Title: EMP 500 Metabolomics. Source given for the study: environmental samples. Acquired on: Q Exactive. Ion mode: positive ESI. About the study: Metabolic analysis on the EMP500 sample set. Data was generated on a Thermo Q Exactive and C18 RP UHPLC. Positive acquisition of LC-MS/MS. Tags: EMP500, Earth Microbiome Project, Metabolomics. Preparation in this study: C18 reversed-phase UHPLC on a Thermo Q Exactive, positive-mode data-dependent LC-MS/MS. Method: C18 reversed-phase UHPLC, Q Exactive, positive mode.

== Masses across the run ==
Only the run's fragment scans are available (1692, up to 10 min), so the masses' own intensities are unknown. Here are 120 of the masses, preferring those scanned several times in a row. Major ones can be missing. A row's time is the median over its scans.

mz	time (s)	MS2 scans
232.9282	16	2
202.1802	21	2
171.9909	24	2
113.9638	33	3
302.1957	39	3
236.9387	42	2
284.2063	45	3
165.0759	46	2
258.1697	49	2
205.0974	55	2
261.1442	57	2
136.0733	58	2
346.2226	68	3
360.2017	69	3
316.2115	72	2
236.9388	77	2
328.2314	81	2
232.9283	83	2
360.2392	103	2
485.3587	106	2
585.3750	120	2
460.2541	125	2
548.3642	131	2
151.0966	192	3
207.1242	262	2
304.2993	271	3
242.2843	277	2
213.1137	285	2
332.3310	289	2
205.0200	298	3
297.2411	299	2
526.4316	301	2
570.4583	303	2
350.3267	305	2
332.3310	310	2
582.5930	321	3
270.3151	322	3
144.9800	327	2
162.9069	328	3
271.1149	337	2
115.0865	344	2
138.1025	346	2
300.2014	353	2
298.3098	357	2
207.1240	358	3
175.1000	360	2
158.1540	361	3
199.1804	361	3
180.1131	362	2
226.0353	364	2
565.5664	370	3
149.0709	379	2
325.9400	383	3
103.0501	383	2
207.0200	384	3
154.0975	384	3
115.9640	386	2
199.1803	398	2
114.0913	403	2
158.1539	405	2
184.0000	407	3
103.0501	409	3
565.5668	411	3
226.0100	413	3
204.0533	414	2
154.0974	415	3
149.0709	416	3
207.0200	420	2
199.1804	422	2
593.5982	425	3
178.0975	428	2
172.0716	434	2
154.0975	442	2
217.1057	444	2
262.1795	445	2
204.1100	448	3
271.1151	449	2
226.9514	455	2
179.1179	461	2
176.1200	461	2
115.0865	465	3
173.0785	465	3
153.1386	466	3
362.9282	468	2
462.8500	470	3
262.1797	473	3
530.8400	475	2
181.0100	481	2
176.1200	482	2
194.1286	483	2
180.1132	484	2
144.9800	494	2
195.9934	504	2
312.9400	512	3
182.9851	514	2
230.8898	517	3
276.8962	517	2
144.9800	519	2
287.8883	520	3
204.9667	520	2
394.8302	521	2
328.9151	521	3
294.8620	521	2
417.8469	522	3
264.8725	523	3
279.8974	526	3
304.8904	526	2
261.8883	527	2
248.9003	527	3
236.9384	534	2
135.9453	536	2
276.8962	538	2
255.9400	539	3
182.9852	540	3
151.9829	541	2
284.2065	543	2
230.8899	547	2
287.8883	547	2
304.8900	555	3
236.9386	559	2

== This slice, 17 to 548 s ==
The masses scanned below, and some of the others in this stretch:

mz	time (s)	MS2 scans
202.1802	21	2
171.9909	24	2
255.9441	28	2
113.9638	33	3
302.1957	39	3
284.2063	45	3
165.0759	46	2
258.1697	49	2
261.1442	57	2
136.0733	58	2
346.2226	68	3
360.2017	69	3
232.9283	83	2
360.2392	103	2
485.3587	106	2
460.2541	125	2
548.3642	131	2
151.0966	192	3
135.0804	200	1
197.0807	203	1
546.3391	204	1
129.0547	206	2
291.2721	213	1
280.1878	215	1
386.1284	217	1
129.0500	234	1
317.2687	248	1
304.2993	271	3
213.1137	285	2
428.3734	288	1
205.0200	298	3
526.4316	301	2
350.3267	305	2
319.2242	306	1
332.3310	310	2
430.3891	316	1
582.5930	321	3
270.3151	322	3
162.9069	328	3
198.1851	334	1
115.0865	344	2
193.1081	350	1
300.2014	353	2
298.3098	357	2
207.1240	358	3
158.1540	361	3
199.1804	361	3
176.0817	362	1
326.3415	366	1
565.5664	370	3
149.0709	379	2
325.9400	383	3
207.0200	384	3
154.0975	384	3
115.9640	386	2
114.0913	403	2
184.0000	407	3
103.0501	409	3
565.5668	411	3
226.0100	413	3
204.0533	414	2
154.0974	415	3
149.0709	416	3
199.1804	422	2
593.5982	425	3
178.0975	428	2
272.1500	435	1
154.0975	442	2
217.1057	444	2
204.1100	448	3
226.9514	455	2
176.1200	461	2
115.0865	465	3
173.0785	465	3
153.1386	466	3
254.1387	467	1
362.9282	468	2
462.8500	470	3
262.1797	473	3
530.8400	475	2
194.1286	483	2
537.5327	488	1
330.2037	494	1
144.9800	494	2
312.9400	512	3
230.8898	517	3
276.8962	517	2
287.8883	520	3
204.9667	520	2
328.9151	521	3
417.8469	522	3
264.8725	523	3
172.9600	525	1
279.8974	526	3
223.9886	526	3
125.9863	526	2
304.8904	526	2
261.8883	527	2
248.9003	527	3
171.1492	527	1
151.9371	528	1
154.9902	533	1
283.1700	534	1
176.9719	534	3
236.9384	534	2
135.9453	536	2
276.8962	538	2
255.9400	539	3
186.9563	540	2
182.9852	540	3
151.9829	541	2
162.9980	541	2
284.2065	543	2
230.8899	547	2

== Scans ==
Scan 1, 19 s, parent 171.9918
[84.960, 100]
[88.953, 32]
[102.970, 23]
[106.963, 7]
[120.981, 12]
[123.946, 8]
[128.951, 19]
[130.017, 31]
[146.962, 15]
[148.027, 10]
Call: Reads as inorganic or metal-containing ion.

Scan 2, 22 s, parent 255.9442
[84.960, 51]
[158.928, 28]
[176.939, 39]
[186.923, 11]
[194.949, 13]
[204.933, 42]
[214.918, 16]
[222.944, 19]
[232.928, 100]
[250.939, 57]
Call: Reads as inorganic or metal-containing ion.

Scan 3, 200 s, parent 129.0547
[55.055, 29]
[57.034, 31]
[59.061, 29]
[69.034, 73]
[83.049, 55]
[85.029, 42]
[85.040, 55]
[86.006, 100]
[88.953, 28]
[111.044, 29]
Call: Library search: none. No formula scored well. Losses from the precursor: H2O to 111.044, CH2O2 to 83.049, C2H4O2 to 69.034, C2H2O3 to 55.055. Low-mass fragments fit 85.040 C3H5N2O+, 85.029 C4H5O2+, 59.061 C2H7N2+, 57.034 C3H5O+, 55.055 C4H7+.

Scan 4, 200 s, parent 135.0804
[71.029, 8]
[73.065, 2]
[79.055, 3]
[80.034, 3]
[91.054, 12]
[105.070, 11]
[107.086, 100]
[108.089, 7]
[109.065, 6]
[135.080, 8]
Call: C9H11O+; most likely C9H10O as [M+H]+. No structure assigned. Class: Benzene and substituted derivatives.
Assigned peaks: 91.054: C7H7+ | 105.070: C8H9+ | 107.086: C8H11+ | 109.065: C7H9O+ | 135.080: precursor
Candidates for C9H10O [M+H]+, with the chance of each: 3,4-Dimethylbenzaldehyde, Cc1ccc(C=O)cc1C (15%) | 2,4-Dimethylbenzaldehyde, Cc1ccc(C=O)c(C)c1 (7%) | 3,5-Dimethylbenzaldehyde, Cc1cc(C)cc(C=O)c1 (4%) | something else (74%)

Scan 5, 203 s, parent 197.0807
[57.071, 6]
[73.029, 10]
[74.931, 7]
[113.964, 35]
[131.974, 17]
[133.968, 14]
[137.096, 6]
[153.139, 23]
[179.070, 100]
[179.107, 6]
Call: C10H13O4+; most likely C10H12O4 as [M+H]+. No structure assigned.
Assigned peaks: 57.071: C4H9+ | 73.029: C3H5O2+ | 179.070: C10H11O3+

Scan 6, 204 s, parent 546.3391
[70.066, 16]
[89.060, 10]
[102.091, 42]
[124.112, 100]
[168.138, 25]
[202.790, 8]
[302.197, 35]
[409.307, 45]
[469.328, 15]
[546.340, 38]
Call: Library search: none. Candidate ion formulas, none certain: C27H52N3O4S2+ 0.10. Low-mass fragments fit 124.112 C8H14N+, 89.060 C4H9O2+, 70.066 C4H8N+.

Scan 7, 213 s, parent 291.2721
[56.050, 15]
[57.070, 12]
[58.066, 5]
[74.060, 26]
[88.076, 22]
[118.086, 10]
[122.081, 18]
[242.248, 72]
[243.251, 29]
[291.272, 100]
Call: Tentative composition C16H36NO3+. What was isolated is the M+1 isotope of that ion.

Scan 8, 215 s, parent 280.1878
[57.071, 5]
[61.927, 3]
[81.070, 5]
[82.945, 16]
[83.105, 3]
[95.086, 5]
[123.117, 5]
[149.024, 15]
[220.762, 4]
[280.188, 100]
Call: Tentative composition C14H27NNaO3+. Another ion of the same compound would help confirm this.

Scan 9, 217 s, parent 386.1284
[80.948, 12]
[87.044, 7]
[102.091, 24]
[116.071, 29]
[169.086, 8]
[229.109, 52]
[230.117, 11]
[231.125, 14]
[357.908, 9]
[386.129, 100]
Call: C18H20N5O3S+; most likely C18H19N5O3S as [M+H]+. No structure assigned. A better scan would help confirm this.
Assigned peaks: 87.044: C4H7O2+ | 102.091: C5H12NO+ | 116.071: C5H10NO2+ | 169.086: C9H13O3+ | 229.109: C12H13N4O+ | 231.125: C12H15N4O+ | 386.129: precursor

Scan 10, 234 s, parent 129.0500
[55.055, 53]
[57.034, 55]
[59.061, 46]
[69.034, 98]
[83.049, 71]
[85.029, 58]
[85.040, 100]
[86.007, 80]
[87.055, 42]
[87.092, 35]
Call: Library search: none. No formula scored well. Low-mass fragments fit 59.061 C2H7N2+, 55.055 C4H7+.

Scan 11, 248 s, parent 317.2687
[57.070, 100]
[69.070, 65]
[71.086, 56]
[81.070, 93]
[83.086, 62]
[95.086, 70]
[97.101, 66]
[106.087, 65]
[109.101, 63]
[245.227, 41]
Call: [M+H]+ of C18H36O4; probably 9,10-Dihydroxystearic acid, CCCCCCCCC(O)C(O)CCCCCCCC(=O)O or a near isomer.
Assigned peaks: 57.070: C4H9+ | 69.070: C5H9+ | 71.086: C5H11+ | 81.070: C6H9+ | 83.086: C6H11+ | 95.086: C7H11+ | 97.101: C7H13+ | 109.101: C8H13+ | 245.227: C18H29+

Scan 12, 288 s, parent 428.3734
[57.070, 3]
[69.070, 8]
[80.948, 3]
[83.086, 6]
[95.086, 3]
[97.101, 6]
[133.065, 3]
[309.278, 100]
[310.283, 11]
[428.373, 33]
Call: Tentatively CCCCCCCCC=CCCCCCCCC(=O)OCC[N+](C)(CCO)CCO or a related isomer (C25H50NO4, [M]+).
Assigned peaks: 69.070: C5H9+ | 83.086: C6H11+ | 97.101: C7H13+ | 309.278: C20H37O2+ | 428.373: precursor

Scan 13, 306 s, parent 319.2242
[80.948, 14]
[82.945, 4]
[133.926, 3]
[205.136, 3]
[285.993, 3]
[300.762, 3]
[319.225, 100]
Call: Composition C18H32NaO3+; not identified further. Another ion of the same compound would help confirm this.

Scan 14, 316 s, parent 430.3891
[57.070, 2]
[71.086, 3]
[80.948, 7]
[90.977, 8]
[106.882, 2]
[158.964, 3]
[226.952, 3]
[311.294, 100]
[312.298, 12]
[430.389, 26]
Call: Tentatively bis(2-hydroxyethyl)-methyl-(2-octadecanoyloxyethyl)azanium, CCCCCCCCCCCCCCCCCC(=O)OCC[N+](C)(CCO)CCO or a related isomer (C25H52NO4, [M]+).
Assigned peaks: 311.294: C20H39O2+ | 430.389: precursor

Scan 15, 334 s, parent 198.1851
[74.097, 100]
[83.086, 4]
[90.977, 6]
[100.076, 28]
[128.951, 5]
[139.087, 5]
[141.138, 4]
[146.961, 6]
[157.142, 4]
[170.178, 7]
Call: Tentative composition C12H24NO+. The call may need more than this one scan.
Assigned peaks: 74.097: C4H12N+ | 83.086: C6H11+ | 100.076: C5H10NO+

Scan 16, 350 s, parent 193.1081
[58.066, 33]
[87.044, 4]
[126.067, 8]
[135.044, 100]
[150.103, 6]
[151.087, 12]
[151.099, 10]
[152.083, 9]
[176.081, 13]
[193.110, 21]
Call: Tentative composition C9H13N4O+. Another ion of the same compound would help confirm this.

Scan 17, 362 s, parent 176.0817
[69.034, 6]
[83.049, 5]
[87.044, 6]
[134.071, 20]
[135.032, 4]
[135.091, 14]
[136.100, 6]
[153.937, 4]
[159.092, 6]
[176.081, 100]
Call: Tentative composition C9H10N3O+.

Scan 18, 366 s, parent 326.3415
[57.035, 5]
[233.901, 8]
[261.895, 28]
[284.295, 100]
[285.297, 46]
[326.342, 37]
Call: C21H44NO+; most likely C21H43NO as [M+H]+. No structure assigned.
Assigned peaks: 284.295: C18H38NO+ | 326.342: precursor

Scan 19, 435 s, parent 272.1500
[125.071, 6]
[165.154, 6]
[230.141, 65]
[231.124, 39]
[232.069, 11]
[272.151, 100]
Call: Tentative composition C14H18N5O+. Another ion of the same compound would help confirm this.
Assigned peaks: 125.071: C6H9N2O+ | 230.141: C12H16N5+ | 231.124: C12H15N4O+ | 272.151: precursor

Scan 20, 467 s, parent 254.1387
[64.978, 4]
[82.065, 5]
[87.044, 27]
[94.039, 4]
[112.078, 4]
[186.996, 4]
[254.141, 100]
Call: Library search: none. Candidate ion formulas, none certain: C13H20NO4+ 0.22. Low-mass fragments fit 87.044 C4H7O2+, 82.065 C5H8N+.

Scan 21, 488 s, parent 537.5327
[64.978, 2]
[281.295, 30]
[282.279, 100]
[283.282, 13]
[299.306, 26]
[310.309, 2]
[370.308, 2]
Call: Tentatively N-[2-(hexadecanoylamino)ethyl]hexadecanamide, CCCCCCCCCCCCCCCC(=O)NCCNC(=O)CCCCCCCCCCCCCCC or a related isomer (C34H68N2O2, [M+H]+).
Assigned peaks: 281.295: C18H37N2+ | 282.279: C18H36NO+ | 299.306: C18H39N2O+

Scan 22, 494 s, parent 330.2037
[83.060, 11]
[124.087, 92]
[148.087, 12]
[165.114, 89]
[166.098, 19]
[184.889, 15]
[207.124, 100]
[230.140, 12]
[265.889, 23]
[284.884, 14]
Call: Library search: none. Candidate ion formulas, none certain: C16H24N7O+ 0.10. Low-mass fragments fit 83.060 C4H7N2+.

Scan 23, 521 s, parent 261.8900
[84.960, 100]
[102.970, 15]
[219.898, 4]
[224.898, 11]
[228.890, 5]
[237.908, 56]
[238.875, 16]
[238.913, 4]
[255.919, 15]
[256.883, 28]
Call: Reads as inorganic or metal-containing ion.

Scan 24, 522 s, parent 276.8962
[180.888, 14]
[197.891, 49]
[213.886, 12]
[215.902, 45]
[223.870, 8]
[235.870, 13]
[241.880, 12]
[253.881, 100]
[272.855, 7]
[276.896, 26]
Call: Reads as inorganic or metal-containing ion.

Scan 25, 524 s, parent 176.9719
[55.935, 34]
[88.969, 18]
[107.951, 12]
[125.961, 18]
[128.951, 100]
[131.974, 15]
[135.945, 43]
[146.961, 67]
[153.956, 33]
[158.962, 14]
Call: Reads as inorganic or metal-containing ion.

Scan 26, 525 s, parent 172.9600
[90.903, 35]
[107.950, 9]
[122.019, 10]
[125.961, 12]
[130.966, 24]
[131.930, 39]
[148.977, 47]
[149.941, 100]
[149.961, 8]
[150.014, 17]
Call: Reads as inorganic or metal-containing ion.

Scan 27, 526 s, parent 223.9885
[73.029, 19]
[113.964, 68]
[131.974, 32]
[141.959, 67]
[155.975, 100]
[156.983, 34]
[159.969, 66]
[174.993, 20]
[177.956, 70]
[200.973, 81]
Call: Reads as inorganic or metal-containing ion.

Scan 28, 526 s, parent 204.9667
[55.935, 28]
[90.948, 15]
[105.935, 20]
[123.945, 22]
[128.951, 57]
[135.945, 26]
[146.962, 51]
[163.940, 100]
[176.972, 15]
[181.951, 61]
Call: Reads as inorganic or metal-containing ion.

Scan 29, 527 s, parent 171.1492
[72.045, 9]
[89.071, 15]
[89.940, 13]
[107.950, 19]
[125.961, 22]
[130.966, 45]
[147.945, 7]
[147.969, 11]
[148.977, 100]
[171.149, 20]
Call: Tentative composition C9H19N2O+. Much of the strong signal is not assigned to this ion.

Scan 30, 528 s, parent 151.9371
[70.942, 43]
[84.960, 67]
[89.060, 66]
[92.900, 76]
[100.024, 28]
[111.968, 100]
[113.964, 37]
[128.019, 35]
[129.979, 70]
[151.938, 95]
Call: Reads as inorganic or metal-containing ion.

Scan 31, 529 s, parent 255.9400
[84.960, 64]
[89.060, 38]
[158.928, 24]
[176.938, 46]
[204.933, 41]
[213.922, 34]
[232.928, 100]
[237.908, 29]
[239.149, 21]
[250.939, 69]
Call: Reads as inorganic or metal-containing ion.

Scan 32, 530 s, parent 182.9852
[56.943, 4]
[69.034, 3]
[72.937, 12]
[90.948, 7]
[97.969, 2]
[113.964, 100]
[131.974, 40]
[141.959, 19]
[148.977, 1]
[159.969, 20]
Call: Reads as inorganic or metal-containing ion.

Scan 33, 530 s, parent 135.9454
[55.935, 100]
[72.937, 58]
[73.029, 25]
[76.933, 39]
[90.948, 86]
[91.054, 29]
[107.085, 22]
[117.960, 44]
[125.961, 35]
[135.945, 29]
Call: Reads as inorganic or metal-containing ion.

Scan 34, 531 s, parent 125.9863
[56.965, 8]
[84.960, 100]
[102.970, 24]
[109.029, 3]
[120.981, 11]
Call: Likely calcium adduct ion: CaC3H4NO2+.

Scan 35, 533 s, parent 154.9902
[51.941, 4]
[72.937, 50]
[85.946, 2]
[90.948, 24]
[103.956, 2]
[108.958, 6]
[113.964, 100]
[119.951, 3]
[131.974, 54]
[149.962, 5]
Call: Reads as inorganic or metal-containing ion.

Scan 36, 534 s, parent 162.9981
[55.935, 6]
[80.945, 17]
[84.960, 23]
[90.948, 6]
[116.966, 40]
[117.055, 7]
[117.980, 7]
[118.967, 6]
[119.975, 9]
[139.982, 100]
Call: Reads as inorganic or metal-containing ion. A better scan would help confirm this.

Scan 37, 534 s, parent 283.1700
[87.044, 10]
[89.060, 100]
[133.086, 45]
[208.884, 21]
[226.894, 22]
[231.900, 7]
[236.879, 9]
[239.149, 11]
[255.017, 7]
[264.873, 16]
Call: Tentative composition C19H23O2+. The call may need more than this one scan. Much of the strong signal is not assigned to this ion.

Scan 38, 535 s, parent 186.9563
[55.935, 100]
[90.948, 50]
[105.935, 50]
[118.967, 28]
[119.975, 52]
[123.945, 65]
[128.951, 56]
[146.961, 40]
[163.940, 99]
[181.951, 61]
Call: Reads as inorganic or metal-containing ion.

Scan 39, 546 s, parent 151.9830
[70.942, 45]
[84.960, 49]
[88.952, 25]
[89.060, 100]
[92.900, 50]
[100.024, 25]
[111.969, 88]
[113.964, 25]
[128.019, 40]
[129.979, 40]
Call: Reads as inorganic or metal-containing ion.

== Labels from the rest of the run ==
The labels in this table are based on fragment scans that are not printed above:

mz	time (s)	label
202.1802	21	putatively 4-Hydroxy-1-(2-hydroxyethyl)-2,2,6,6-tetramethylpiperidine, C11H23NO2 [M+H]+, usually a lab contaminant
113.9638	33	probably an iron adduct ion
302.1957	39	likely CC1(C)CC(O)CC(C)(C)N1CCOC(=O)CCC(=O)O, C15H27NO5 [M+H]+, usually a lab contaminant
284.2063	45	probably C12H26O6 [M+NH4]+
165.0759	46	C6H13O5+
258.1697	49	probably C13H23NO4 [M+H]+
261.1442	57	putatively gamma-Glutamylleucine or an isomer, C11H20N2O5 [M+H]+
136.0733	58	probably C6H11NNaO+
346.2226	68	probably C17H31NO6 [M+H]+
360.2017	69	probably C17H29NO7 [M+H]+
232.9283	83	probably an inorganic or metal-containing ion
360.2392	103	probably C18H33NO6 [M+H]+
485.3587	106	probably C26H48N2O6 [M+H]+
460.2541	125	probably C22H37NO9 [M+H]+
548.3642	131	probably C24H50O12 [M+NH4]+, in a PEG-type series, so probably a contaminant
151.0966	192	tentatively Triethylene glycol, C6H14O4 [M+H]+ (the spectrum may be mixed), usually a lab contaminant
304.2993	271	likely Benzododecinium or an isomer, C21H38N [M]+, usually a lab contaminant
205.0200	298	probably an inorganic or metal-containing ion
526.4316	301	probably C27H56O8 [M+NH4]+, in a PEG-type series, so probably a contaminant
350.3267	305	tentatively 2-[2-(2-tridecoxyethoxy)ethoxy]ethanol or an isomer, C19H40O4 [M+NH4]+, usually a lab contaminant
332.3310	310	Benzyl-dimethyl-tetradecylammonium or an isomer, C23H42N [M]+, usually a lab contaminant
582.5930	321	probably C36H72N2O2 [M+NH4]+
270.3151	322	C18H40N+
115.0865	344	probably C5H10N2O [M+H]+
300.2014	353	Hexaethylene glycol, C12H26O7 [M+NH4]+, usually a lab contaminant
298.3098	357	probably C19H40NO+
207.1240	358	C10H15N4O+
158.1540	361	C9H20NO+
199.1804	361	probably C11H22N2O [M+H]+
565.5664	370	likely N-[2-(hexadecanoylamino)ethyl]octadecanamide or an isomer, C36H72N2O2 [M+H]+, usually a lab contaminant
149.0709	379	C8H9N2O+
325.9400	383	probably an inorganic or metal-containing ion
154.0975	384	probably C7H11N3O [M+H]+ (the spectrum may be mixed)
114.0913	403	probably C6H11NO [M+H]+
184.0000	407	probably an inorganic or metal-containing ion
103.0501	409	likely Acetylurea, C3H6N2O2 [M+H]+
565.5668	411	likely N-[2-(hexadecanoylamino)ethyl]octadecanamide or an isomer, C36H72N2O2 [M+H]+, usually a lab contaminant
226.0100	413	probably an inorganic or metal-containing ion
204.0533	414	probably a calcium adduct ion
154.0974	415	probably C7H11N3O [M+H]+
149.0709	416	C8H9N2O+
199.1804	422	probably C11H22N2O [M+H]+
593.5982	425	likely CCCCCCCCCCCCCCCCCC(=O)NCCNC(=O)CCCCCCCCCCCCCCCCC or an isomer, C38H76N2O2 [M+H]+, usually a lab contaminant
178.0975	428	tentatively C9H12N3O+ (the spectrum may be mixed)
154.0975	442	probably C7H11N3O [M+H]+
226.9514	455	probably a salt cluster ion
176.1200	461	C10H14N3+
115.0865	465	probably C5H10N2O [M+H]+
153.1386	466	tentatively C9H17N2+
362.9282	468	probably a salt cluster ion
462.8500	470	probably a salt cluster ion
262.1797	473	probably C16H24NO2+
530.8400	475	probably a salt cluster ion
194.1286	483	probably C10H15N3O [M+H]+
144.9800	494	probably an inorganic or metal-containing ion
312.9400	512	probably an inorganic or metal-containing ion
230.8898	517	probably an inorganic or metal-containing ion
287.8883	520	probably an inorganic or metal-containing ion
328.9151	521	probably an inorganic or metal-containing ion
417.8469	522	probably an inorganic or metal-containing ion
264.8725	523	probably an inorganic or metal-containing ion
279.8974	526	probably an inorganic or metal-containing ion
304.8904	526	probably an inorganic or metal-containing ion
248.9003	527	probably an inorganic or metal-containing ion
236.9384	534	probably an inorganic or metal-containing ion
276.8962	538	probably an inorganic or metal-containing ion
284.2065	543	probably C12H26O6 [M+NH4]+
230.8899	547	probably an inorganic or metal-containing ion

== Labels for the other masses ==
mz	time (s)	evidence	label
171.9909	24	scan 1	probably an inorganic or metal-containing ion
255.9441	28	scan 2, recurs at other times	probably an inorganic or metal-containing ion (perhaps background, or a peak's tail)
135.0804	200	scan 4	probably C9H10O [M+H]+
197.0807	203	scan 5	probably C10H12O4 [M+H]+
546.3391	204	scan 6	unassigned
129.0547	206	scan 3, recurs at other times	unassigned (perhaps background, or a peak's tail)
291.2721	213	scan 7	perhaps an isotope peak of C16H36NO3+
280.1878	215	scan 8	tentatively C14H27NNaO3+
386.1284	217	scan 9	probably C18H19N5O3S [M+H]+
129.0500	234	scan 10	unassigned
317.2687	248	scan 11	likely 9,10-Dihydroxystearic acid or an isomer, C18H36O4 [M+H]+
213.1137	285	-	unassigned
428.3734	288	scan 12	tentatively CCCCCCCCC=CCCCCCCCC(=O)OCC[N+](C)(CCO)CCO or an isomer, C25H50NO4 [M]+, usually a lab contaminant
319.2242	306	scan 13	probably C18H32NaO3+
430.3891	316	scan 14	tentatively bis(2-hydroxyethyl)-methyl-(2-octadecanoyloxyethyl)azanium or an isomer, C25H52NO4 [M]+, usually a lab contaminant
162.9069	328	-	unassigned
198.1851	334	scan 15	tentatively C12H24NO+
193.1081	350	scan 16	tentatively C9H13N4O+
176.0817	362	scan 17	tentatively C9H10N3O+
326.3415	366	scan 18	probably C21H43NO [M+H]+
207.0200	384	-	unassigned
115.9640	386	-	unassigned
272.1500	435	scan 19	tentatively C14H18N5O+
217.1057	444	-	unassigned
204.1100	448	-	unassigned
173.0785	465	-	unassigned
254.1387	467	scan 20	unassigned
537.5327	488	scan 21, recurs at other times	tentatively N-[2-(hexadecanoylamino)ethyl]hexadecanamide or an isomer, C34H68N2O2 [M+H]+, usually a lab contaminant (perhaps background, or a peak's tail)
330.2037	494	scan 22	unassigned
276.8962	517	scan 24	probably an inorganic or metal-containing ion
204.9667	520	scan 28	probably an inorganic or metal-containing ion
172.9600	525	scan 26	probably an inorganic or metal-containing ion
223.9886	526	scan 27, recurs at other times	probably an inorganic or metal-containing ion (perhaps background, or a peak's tail)
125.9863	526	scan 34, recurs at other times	probably a calcium adduct ion (perhaps background, or a peak's tail)
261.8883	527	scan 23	probably an inorganic or metal-containing ion
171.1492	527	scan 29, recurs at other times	tentatively C9H19N2O+ (the spectrum may be mixed) (perhaps background, or a peak's tail)
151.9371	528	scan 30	probably an inorganic or metal-containing ion
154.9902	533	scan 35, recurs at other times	probably an inorganic or metal-containing ion (perhaps background, or a peak's tail)
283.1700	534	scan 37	tentatively C19H23O2+ (the spectrum may be mixed)
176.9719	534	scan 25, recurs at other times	probably an inorganic or metal-containing ion (perhaps background, or a peak's tail)
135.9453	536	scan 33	probably an inorganic or metal-containing ion
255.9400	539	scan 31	probably an inorganic or metal-containing ion
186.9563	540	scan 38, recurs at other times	probably an inorganic or metal-containing ion (perhaps background, or a peak's tail)
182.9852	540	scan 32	probably an inorganic or metal-containing ion
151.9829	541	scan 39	probably an inorganic or metal-containing ion
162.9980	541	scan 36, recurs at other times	probably an inorganic or metal-containing ion (perhaps background, or a peak's tail)